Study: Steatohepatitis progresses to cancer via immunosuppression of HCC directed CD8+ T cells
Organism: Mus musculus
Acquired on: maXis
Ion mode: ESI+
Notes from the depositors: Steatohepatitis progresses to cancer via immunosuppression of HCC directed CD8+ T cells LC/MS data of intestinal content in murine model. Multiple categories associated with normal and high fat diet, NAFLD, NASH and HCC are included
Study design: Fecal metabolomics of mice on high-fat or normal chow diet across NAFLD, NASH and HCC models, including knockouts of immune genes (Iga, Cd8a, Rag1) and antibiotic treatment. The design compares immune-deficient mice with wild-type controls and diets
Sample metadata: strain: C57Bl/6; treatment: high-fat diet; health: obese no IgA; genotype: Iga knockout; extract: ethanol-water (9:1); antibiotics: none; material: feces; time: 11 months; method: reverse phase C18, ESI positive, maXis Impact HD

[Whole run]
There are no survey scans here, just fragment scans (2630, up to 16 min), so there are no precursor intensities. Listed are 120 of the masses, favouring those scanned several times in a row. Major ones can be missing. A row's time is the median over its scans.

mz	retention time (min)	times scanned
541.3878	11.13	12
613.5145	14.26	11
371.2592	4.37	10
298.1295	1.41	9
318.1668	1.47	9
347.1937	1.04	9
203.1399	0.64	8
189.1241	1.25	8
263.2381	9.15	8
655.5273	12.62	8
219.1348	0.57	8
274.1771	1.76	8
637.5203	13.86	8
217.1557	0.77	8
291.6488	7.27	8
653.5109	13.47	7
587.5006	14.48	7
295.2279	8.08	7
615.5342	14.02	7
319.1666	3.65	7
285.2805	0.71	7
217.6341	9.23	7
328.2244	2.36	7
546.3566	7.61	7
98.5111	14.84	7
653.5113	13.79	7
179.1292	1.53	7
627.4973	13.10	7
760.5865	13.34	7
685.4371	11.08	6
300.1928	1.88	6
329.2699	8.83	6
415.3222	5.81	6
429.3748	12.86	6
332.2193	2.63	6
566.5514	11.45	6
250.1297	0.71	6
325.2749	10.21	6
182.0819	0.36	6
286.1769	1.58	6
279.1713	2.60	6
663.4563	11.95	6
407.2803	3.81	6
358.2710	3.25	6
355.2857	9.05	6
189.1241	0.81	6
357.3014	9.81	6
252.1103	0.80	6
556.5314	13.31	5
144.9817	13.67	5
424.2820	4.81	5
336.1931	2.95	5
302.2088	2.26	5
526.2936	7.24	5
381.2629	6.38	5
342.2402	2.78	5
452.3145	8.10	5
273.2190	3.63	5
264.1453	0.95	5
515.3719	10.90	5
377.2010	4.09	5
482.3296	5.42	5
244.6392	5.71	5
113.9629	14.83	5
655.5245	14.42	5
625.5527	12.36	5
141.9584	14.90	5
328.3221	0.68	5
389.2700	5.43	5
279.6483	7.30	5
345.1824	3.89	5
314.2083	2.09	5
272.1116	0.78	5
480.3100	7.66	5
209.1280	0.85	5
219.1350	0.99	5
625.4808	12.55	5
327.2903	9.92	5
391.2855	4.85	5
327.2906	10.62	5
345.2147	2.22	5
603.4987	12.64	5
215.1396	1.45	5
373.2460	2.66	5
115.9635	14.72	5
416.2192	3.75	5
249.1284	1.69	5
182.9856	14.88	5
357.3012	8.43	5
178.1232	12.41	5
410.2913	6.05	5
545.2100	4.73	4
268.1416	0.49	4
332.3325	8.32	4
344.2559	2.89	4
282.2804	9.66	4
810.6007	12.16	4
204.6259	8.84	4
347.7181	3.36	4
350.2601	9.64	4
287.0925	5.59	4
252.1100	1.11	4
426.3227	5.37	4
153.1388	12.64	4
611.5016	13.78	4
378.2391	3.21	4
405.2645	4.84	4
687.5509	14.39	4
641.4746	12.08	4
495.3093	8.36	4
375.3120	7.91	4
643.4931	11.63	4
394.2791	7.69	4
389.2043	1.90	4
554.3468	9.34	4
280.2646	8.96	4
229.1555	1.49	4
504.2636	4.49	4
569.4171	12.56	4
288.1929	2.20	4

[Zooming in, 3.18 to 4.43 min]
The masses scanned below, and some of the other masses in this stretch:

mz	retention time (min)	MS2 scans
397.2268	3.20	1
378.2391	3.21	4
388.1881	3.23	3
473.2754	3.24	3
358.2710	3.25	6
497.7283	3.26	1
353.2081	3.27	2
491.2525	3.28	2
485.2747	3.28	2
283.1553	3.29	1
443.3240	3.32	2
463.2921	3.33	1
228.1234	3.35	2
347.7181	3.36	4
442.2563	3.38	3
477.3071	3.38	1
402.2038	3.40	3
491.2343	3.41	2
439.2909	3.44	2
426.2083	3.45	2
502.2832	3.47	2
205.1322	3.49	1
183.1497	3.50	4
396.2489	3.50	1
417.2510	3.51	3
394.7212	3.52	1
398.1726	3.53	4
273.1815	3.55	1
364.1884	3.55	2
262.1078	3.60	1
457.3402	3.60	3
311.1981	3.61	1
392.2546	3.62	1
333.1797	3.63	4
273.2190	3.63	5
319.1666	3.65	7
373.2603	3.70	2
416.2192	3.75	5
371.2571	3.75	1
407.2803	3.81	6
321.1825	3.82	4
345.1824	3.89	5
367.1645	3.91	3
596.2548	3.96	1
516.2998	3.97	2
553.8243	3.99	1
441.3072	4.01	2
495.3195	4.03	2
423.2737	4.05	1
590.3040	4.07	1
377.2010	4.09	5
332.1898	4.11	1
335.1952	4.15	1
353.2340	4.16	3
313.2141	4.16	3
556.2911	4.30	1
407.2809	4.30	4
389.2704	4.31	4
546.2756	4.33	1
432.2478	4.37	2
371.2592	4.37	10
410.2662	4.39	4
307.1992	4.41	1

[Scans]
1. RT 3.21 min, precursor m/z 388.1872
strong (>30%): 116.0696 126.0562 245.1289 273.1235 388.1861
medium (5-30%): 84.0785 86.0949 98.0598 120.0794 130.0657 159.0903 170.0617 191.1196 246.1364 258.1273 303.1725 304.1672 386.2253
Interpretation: C20H26N3O5+; most likely C20H25N3O5 as [M+H]+. No structure assigned.
Structure candidates for C20H25N3O5 [M+H]+, most likely first:
  O=CN1CCCC1C(=O)NC(Cc1ccccc1)C(=O)N1CCCC1C(=O)O (in silico), p=20%
  other, p=80%
Fragment ions:
  98.0598 C5H8NO+
  116.0696 C5H10NO2+
  130.0657 C9H8N+
  245.1289 C14H17N2O2+
  246.1364 C14H18N2O2+•
  258.1273 C19H16N+
  273.1235 C15H17N2O3+
  304.1672 C18H24O4+•
  388.1861 precursor

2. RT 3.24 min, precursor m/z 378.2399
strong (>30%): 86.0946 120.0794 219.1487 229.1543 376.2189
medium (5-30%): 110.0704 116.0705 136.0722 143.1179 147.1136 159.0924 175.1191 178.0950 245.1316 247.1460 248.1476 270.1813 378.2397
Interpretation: C20H32N3O4+; most likely C20H31N3O4 as [M+H]+. No structure assigned.

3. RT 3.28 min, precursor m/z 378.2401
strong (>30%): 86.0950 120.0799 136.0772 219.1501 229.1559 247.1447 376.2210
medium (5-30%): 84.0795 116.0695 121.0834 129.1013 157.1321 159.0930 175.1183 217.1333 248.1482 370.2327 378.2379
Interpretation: Tentatively Phe-Val-Ile, CCC(C)C(NC(=O)C(NC(=O)C(N)Cc1ccccc1)C(C)C)C(=O)O or a related isomer (C20H31N3O4, [M+H]+). A better scan would help confirm this.
Structure candidates for C20H31N3O4 [M+H]+, most likely first:
  Phe-Val-Ile, CCC(C)C(NC(=O)C(NC(=O)C(N)Cc1ccccc1)C(C)C)C(=O)O, p=22%
  Phe-Val-Leu, CC(C)CC(NC(=O)C(NC(=O)C(N)Cc1ccccc1)C(C)C)C(=O)O, p=4%
  Phe-Ile-Val, CCC(C)C(NC(=O)C(N)Cc1ccccc1)C(=O)NC(C(=O)O)C(C)C, p=4%
  other, p=70%
Fragment ions:
  116.0695 C5H10NO2+
  120.0799 C8H10N+
  129.1013 C6H13N2O+
  217.1333 C13H17N2O+
  219.1501 C13H19N2O+
  229.1559 C14H19N3+•
  247.1447 C14H19N2O2+
  378.2379 precursor

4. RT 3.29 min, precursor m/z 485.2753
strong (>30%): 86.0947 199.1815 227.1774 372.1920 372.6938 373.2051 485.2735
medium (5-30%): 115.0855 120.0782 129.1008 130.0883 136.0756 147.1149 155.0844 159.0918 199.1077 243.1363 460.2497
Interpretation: C24H38N4NaO5+; most likely C24H38N4O5 as [M+Na]+. No structure assigned. This ion alone may not settle the call.
Fragment ions:
  115.0855 C5H11N2O+
  120.0782 C6H11NNa+
  136.0756 C8H10NO+
  155.0844 C12H11+
  159.0918 C10H11N2+
  199.1077 C9H15N2O3+
  199.1815 C11H23N2O+
  485.2735 precursor

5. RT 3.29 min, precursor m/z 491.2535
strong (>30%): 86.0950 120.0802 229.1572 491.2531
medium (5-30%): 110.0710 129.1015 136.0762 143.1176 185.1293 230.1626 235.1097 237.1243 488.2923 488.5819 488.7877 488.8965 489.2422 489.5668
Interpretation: C24H35N4O7+; most likely C24H34N4O7 as [M+H]+. No structure assigned. A better scan would help confirm this.
Fragment ions:
  110.0710 C5H8N3+
  120.0802 C8H10N+
  129.1015 C6H13N2O+
  136.0762 C8H10NO+
  143.1176 C7H15N2O+
  185.1293 C9H17N2O2+
  235.1097 C15H13N3+•
  237.1243 C12H17N2O3+
  491.2531 precursor

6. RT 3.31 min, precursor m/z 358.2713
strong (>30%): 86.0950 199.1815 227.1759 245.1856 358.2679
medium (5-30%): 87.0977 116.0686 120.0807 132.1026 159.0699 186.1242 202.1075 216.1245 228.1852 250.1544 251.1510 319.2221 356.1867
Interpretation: C18H36N3O4+; most likely C18H35N3O4 as [M+H]+. No structure assigned.
Structure candidates for C18H35N3O4 [M+H]+, most likely first:
  Leu-leu-leu, CC(C)CC(N)C(=O)NC(CC(C)C)C(=O)NC(CC(C)C)C(=O)O, p=14%
  Ile-Ile-Ile, CCC(C)C(N)C(=O)NC(C(=O)NC(C(=O)O)C(C)CC)C(C)CC, p=4%
  Ile-Leu-Leu, CCC(C)C(N)C(=O)NC(CC(C)C)C(=O)NC(CC(C)C)C(=O)O, p=3%
  Leu-Ile-Leu, CCC(C)C(NC(=O)C(N)CC(C)C)C(=O)NC(CC(C)C)C(=O)O, p=3%
  other, p=76%
Fragment ions:
  120.0807 C8H10N+
  132.1026 C6H14NO2+
  186.1242 C8H16N3O2+
  199.1815 C11H23N2O+
  202.1075 C9H16NO4+
  227.1759 C12H23N2O2+
  245.1856 C12H25N2O3+
  358.2679 precursor

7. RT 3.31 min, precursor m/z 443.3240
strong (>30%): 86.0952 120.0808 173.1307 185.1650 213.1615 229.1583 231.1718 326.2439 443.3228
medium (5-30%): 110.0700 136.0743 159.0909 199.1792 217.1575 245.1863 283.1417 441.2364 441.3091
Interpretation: C22H43N4O5+; most likely C22H42N4O5 as [M+H]+. No structure assigned.
Fragment ions:
  120.0808 C8H10N+
  136.0743 C6H8N4+•
  159.0909 C10H11N2+
  185.1650 C10H21N2O+
  199.1792 C11H23N2O+
  217.1575 C15H21O+
  229.1583 C16H21O+
  231.1718 C14H21N3+•
  245.1863 C12H25N2O3+
  283.1417 C14H21NO5+•
  326.2439 C17H32N3O3+
  443.3228 precursor

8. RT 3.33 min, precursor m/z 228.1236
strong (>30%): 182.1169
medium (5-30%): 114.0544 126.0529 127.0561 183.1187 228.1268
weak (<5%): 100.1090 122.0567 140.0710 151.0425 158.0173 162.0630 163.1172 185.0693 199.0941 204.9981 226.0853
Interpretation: C11H18NO4+; most likely C11H17NO4 as [M+H]+. No structure assigned. Likely class: Carboxylic acids and derivatives. A better scan would help confirm this.
Fragment ions:
  114.0544 C5H8NO2+
  182.1169 C10H16NO2+

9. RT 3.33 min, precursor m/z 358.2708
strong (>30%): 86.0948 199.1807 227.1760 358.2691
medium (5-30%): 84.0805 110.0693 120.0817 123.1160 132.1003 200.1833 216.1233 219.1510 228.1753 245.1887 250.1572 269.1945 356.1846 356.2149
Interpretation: Ion formula C18H36N3O4+; adduct and structure open.
Fragment ions:
  84.0805 C5H10N+
  123.1160 C9H15+
  199.1807 C11H23N2O+
  216.1233 C10H18NO4+
  227.1760 C12H23N2O2+
  228.1753 C16H22N+
  245.1887 C17H25O+
  250.1572 C15H22O3+•
  358.2691 precursor

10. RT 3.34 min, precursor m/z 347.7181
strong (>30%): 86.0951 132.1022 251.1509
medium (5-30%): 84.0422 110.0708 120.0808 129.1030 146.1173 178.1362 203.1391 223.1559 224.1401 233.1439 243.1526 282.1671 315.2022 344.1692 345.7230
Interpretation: Low-mass fragments fit 132.1022 C6H14NO2+, 129.1030 C6H13N2O+, 120.0808 C8H10N+, 110.0708 C5H8N3+. Possible markers: 110.0708 (histidine immonium).

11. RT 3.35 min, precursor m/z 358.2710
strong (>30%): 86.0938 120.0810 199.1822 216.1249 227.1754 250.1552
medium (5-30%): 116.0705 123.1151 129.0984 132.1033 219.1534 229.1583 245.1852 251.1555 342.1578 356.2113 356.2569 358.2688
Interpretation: Tentative composition C18H36N3O4+.

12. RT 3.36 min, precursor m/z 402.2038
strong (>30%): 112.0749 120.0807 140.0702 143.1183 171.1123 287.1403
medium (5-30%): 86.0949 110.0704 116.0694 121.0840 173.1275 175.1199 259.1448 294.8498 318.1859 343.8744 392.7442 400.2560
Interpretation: C21H28N3O5+; most likely C21H27N3O5 as [M+H]+. No structure assigned. Likely class: Polypeptides.
Structure candidates for C21H27N3O5 [M+H]+, most likely first:
  CC(=O)N1CCCC1C(=O)NC(Cc1ccccc1)C(=O)N1CCCC1C(=O)O (in silico), p=19%
  other, p=81%
Fragment ions:
  110.0704 C5H8N3+
  112.0749 C6H10NO+
  120.0807 C8H10N+
  140.0702 C7H10NO2+
  143.1183 C7H15N2O+
  171.1123 C8H15N2O2+
  173.1275 C8H17N2O2+
  259.1448 C15H19N2O2+
  287.1403 C16H19N2O3+

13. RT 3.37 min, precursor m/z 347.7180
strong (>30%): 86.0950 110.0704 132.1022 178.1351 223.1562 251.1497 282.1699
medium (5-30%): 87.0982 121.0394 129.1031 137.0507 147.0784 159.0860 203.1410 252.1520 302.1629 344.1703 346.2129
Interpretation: Low-mass fragments fit 132.1022 C6H14NO2+, 129.1031 C6H13N2O+, 110.0704 C5H8N3+. Possible markers: 110.0704 (histidine immonium).

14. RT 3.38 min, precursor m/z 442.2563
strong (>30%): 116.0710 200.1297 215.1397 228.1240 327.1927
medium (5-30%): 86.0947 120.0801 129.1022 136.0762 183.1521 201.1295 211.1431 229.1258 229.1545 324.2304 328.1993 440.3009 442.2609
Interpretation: Tentatively COC(=O)CCC(=O)NC(CC(C)C)C(=O)NC(C(=O)N1CCCC1C(=O)O)C(C)C or a related isomer (C21H35N3O7, [M+H]+). Likely class: Carboxylic acids and derivatives.
Structure candidates for C21H35N3O7 [M+H]+, most likely first:
  COC(=O)CCC(=O)NC(CC(C)C)C(=O)NC(C(=O)N1CCCC1C(=O)O)C(C)C, p=11%
  CC(C)CC(NC(=O)CCCC(=O)O)C(=O)NC(C(=O)N1CCCC1C(=O)O)C(C)C (in silico), p=3%
  other, p=86%
Fragment ions:
  116.0710 C5H10NO2+
  120.0801 C8H10N+
  129.1022 C6H13N2O+
  136.0762 C8H10NO+
  200.1297 C13H16N2+•
  211.1431 C11H19N2O2+
  215.1397 C10H19N2O3+
  228.1240 C11H18NO4+
  229.1545 C11H21N2O3+
  327.1927 C16H27N2O5+
  328.1993 C16H28N2O5+•

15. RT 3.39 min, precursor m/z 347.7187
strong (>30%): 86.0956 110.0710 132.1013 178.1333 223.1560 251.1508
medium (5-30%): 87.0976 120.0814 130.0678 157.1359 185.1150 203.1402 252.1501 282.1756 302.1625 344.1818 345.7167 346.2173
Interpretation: Low-mass fragments fit 120.0814 C8H10N+, 86.0956 C5H12N+. Possible markers: 86.0956 (leucine or isoleucine immonium).

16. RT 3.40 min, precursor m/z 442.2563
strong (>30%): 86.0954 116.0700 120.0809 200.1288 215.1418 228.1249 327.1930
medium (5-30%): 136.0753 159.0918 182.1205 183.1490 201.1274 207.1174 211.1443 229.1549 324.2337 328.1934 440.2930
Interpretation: Tentatively COC(=O)CCC(=O)NC(CC(C)C)C(=O)NC(C(=O)N1CCCC1C(=O)O)C(C)C or a related isomer (C21H35N3O7, [M+H]+). Likely class: Carboxylic acids and derivatives.
Structure candidates for C21H35N3O7 [M+H]+, most likely first:
  COC(=O)CCC(=O)NC(CC(C)C)C(=O)NC(C(=O)N1CCCC1C(=O)O)C(C)C, p=11%
  CC(C)CC(NC(=O)CCCC(=O)O)C(=O)NC(C(=O)N1CCCC1C(=O)O)C(C)C (in silico), p=3%
  other, p=86%
Fragment ions:
  86.0954 C5H12N+
  116.0700 C5H10NO2+
  120.0809 C8H10N+
  136.0753 C8H10NO+
  159.0918 C10H11N2+
  183.1490 C10H19N2O+
  200.1288 C10H18NO3+
  201.1274 C14H17O+
  207.1174 C16H15+
  211.1443 C11H19N2O2+
  215.1418 C15H19O+
  228.1249 C14H16N2O+•
  229.1549 C11H21N2O3+

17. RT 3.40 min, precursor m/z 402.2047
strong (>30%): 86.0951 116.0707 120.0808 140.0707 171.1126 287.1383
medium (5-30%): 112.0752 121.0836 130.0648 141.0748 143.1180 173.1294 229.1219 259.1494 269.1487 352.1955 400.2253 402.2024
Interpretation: C21H28N3O5+; most likely C21H27N3O5 as [M+H]+. No structure assigned. Likely class: Polypeptides.
Structure candidates for C21H27N3O5 [M+H]+, most likely first:
  CC(=O)N1CCCC1C(=O)NC(Cc1ccccc1)C(=O)N1CCCC1C(=O)O (in silico), p=19%
  other, p=81%
Fragment ions:
  112.0752 C6H10NO+
  116.0707 C5H10NO2+
  120.0808 C8H10N+
  130.0648 C9H8N+
  140.0707 C7H10NO2+
  143.1180 C7H15N2O+
  171.1126 C8H15N2O2+
  229.1219 C15H17O2+
  259.1494 C20H19+
  269.1487 C13H21N2O4+
  287.1383 C16H19N2O3+
  402.2024 precursor

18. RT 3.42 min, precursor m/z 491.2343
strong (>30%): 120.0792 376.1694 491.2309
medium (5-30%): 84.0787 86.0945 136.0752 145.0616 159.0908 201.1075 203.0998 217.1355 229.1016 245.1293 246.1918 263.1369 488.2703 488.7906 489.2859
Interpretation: Tentative composition C24H35N4O5S+.

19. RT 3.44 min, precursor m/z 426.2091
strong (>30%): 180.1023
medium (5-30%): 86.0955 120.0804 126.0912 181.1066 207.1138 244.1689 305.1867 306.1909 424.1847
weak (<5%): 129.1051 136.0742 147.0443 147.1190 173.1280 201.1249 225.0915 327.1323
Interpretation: Low-mass fragments fit 120.0804 C8H10N+, 86.0955 C5H12N+. Possible markers: 120.0804 (phenylalanine immonium).

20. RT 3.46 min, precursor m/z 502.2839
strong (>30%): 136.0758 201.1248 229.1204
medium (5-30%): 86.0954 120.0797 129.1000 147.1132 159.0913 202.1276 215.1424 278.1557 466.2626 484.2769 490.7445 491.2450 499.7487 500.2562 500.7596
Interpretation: Tentative composition C25H44NO7S+. A better scan would help confirm this.

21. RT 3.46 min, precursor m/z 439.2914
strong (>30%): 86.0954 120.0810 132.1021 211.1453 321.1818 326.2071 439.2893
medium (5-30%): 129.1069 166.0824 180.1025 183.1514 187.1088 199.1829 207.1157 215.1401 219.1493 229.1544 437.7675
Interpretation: C22H39N4O5+; most likely C22H38N4O5 as [M+H]+. No structure assigned. Likely class: Polypeptides. A better scan would help confirm this.
Fragment ions:
  86.0954 C5H12N+
  120.0810 C8H10N+
  132.1021 C6H14NO2+
  166.0824 C4H12N3O4+
  180.1025 C10H14NO2+
  207.1157 C16H15+
  215.1401 C10H19N2O3+
  219.1493 C13H19N2O+
  229.1544 C11H21N2O3+
  321.1818 C17H25N2O4+
  326.2071 C16H28N3O4+
  439.2893 precursor

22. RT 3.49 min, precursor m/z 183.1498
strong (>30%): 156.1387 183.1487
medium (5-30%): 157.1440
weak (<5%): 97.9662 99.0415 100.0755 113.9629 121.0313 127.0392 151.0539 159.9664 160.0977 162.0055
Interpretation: C10H19N2O+; most likely C10H18N2O as [M+H]+. No structure assigned. A better scan would help confirm this.
Fragment ions:
  156.1387 C9H18NO+
  183.1487 precursor

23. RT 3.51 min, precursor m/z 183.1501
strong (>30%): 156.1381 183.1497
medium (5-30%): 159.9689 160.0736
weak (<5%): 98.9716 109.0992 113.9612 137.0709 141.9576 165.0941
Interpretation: C10H19N2O+; most likely C10H18N2O as [M+H]+. No structure assigned.
Fragment ions:
  156.1381 C9H18NO+
  183.1497 precursor

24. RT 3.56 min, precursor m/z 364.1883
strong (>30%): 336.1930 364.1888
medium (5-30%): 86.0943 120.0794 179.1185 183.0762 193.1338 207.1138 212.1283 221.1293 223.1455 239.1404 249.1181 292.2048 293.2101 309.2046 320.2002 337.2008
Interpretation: Ion formula C18H26N3O5+; adduct and structure open.
Fragment ions:
  179.1185 C10H15N2O+
  183.0762 C8H11N2O3+
  193.1338 C11H17N2O+
  207.1138 C11H15N2O2+
  212.1283 C11H18NO3+
  221.1293 C12H17N2O2+
  239.1404 C15H17N3+•
  336.1930 C17H26N3O4+
  364.1888 precursor

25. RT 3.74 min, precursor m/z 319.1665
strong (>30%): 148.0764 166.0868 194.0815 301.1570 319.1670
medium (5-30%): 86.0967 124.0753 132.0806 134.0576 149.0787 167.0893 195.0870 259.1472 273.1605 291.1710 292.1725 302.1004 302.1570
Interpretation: C17H23N2O4+; most likely C17H22N2O4 as [M+H]+. No structure assigned.
Fragment ions:
  86.0967 C5H12N+
  124.0753 C7H10NO+
  132.0806 C9H10N+
  148.0764 C9H10NO+
  166.0868 C9H12NO2+
  194.0815 C10H12NO3+
  273.1605 C16H21N2O2+
  291.1710 C16H23N2O3+
  319.1670 precursor

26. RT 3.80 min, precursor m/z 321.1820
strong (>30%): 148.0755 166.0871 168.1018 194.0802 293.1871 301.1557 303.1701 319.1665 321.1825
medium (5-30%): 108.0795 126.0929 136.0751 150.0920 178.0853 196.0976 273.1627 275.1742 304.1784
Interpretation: C17H25N2O4+; most likely C17H24N2O4 as [M+H]+. No structure assigned.
Fragment ions:
  136.0751 C8H10NO+
  148.0755 C9H10NO+
  150.0920 C9H12NO+
  166.0871 C9H12NO2+
  168.1018 C9H14NO2+
  178.0853 C10H12NO2+
  194.0802 C10H12NO3+
  196.0976 C10H14NO3+
  275.1742 C16H23N2O2+
  293.1871 C16H25N2O3+
  303.1701 C17H23N2O3+
  304.1784 C17H24N2O3+•
  321.1825 precursor

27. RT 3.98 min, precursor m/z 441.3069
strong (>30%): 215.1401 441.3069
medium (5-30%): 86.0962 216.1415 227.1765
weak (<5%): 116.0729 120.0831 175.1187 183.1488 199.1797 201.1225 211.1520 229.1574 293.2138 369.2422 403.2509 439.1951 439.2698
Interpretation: C22H41N4O5+; most likely C22H40N4O5 as [M+H]+. No structure assigned. Likely class: Polypeptides.
Structure candidates for C22H40N4O5 [M+H]+, most likely first:
  CC(C)CC(N)C(=O)NC(CC(C)C)C(=O)N1CCCC1C(=O)NC(C(=O)O)C(C)C (in silico), p=5%
  CCC(C)C(NC(=O)C(N)CC(C)C)C(=O)N1CCCC1C(=O)NC(C(=O)O)C(C)C (in silico), p=3%
  CCC(C)C(N)C(=O)NC(CC(C)C)C(=O)N1CCCC1C(=O)NC(C(=O)O)C(C)C (in silico), p=3%
  other, p=89%
Fragment ions:
  86.0962 C5H12N+
  183.1488 C10H19N2O+
  199.1797 C11H23N2O+
  215.1401 C10H19N2O3+
  227.1765 C12H23N2O2+
  229.1574 C16H21O+
  441.3069 precursor

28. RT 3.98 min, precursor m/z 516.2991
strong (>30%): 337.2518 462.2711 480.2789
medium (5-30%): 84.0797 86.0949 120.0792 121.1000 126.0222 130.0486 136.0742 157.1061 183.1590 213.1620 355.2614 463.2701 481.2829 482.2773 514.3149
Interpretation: Ion formula C26H46NO7S+; adduct and structure open. Likely class: Steroids and steroid derivatives.
Structure candidates for C26H45NO7S [M+H]+, most likely first:
  taurohyocholic acid, CC(CCC(=O)NCCS(=O)(=O)O)C1CCC2C3C(O)C(O)C4CC(O)CCC4(C)C3CCC12C, p=14%
  CC(CCC(=O)NCCS(=O)(=O)O)C1CCC2C3(O)CCC4CC(O)CCC4(C)C3CC(O)C12C, p=8%
  other, p=78%
Fragment ions:
  84.0797 C5H10N+
  126.0222 C2H8NO3S+
  337.2518 C24H33O+
  355.2614 C24H35O2+
  463.2701 C23H43O7S+
  480.2789 C26H42NO5S+

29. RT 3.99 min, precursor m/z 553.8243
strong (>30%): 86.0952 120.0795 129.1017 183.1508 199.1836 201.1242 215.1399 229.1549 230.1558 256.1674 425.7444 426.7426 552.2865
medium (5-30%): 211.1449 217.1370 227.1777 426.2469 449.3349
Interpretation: Unknown.

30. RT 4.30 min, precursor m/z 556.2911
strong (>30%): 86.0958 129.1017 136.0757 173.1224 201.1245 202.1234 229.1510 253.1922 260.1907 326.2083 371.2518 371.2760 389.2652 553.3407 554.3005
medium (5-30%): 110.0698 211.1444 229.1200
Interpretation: Low-mass fragments fit 86.0958 C5H12N+. Possible markers: 86.0958 (leucine or isoleucine immonium).

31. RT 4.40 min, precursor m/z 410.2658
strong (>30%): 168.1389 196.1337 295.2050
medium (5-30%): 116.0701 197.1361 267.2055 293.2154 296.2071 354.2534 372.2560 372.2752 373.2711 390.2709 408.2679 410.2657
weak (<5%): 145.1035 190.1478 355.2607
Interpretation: C21H36N3O5+; most likely C21H35N3O5 as [M+H]+. No structure assigned. Likely class: Carboxylic acids and derivatives.
Fragment ions:
  116.0701 C5H10NO2+
  168.1389 C10H18NO+
  196.1337 C11H18NO2+
  267.2055 C15H27N2O2+
  295.2050 C19H25N3+•
  355.2607 C19H35N2O4+
  410.2657 precursor

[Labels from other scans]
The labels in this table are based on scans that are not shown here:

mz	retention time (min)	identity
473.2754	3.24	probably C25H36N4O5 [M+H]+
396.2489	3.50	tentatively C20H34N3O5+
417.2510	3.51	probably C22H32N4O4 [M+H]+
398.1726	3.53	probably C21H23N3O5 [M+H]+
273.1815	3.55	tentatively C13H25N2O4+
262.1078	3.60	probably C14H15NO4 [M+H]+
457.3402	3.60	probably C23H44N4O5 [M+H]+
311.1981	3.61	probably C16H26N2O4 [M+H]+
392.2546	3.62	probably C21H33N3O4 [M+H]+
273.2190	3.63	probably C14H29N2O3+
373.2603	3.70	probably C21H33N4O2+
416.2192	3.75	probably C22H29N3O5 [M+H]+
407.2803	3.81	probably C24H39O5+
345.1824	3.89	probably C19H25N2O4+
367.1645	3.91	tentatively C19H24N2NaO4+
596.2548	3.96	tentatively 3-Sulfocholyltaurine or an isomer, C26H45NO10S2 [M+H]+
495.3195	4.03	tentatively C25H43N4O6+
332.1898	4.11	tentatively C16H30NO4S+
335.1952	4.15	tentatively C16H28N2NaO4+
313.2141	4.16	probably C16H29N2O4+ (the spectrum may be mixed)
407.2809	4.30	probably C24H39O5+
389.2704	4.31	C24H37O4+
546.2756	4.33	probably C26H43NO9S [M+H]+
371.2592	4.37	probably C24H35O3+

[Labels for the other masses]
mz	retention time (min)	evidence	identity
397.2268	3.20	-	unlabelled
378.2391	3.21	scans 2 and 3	tentatively Phe-Val-Ile or an isomer, C20H31N3O4 [M+H]+
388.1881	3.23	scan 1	probably C20H25N3O5 [M+H]+
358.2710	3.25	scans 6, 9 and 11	probably C18H35N3O4 [M+H]+
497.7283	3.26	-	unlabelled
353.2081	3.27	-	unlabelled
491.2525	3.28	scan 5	probably C24H34N4O7 [M+H]+
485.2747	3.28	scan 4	probably C24H38N4O5 [M+Na]+
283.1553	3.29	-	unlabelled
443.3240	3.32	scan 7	probably C22H42N4O5 [M+H]+
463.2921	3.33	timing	probably [M+H]+ of the molecule that gives 485.2747 (C24H38N4O5)
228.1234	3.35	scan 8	probably C11H17NO4 [M+H]+
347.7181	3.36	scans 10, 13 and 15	unlabelled
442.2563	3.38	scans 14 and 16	tentatively COC(=O)CCC(=O)NC(CC(C)C)C(=O)NC(C(=O)N1CCCC1C(=O)O)C(C)C or an isomer, C21H35N3O7 [M+H]+
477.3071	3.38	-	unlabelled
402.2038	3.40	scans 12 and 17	probably C21H27N3O5 [M+H]+
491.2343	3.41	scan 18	tentatively C24H35N4O5S+
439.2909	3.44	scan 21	probably C22H38N4O5 [M+H]+
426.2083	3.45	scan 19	unlabelled
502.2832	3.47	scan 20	tentatively C25H44NO7S+
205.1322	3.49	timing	probably [M+Na]+ of the molecule that gives 183.1497 (C10H18N2O)
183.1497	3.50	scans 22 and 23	probably C10H18N2O [M+H]+
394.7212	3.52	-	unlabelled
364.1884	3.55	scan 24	C18H26N3O5+
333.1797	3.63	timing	probably [M+Na]+ of the molecule that gives 311.1981 (C16H26N2O4)
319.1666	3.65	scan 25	probably C17H22N2O4 [M+H]+
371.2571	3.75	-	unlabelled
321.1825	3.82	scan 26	probably C17H24N2O4 [M+H]+
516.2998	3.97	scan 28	C26H46NO7S+
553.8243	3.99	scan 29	unlabelled
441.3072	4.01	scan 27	probably C22H40N4O5 [M+H]+
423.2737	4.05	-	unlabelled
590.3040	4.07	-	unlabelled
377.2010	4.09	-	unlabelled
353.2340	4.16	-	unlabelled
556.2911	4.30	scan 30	unlabelled
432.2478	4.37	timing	probably [M+Na]+ of the molecule that gives 410.2662 (C21H35N3O5)
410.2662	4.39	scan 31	probably C21H35N3O5 [M+H]+
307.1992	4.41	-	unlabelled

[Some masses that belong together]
- At 3.28 min, 2 masses probably come from one molecule, C24H38N4O5: 485.2747 [M+Na]+ and 463.2921 [M+H]+.
- At 3.50 min, 2 masses probably come from one molecule, C10H18N2O: 183.1497 [M+H]+ and 205.1322 [M+Na]+.
- At 3.61 min, 2 masses probably come from one molecule, C16H26N2O4: 311.1981 [M+H]+ and 333.1797 [M+Na]+.
- At 4.39 min, 2 masses probably come from one molecule, C21H35N3O5: 410.2662 [M+H]+ and 432.2478 [M+Na]+.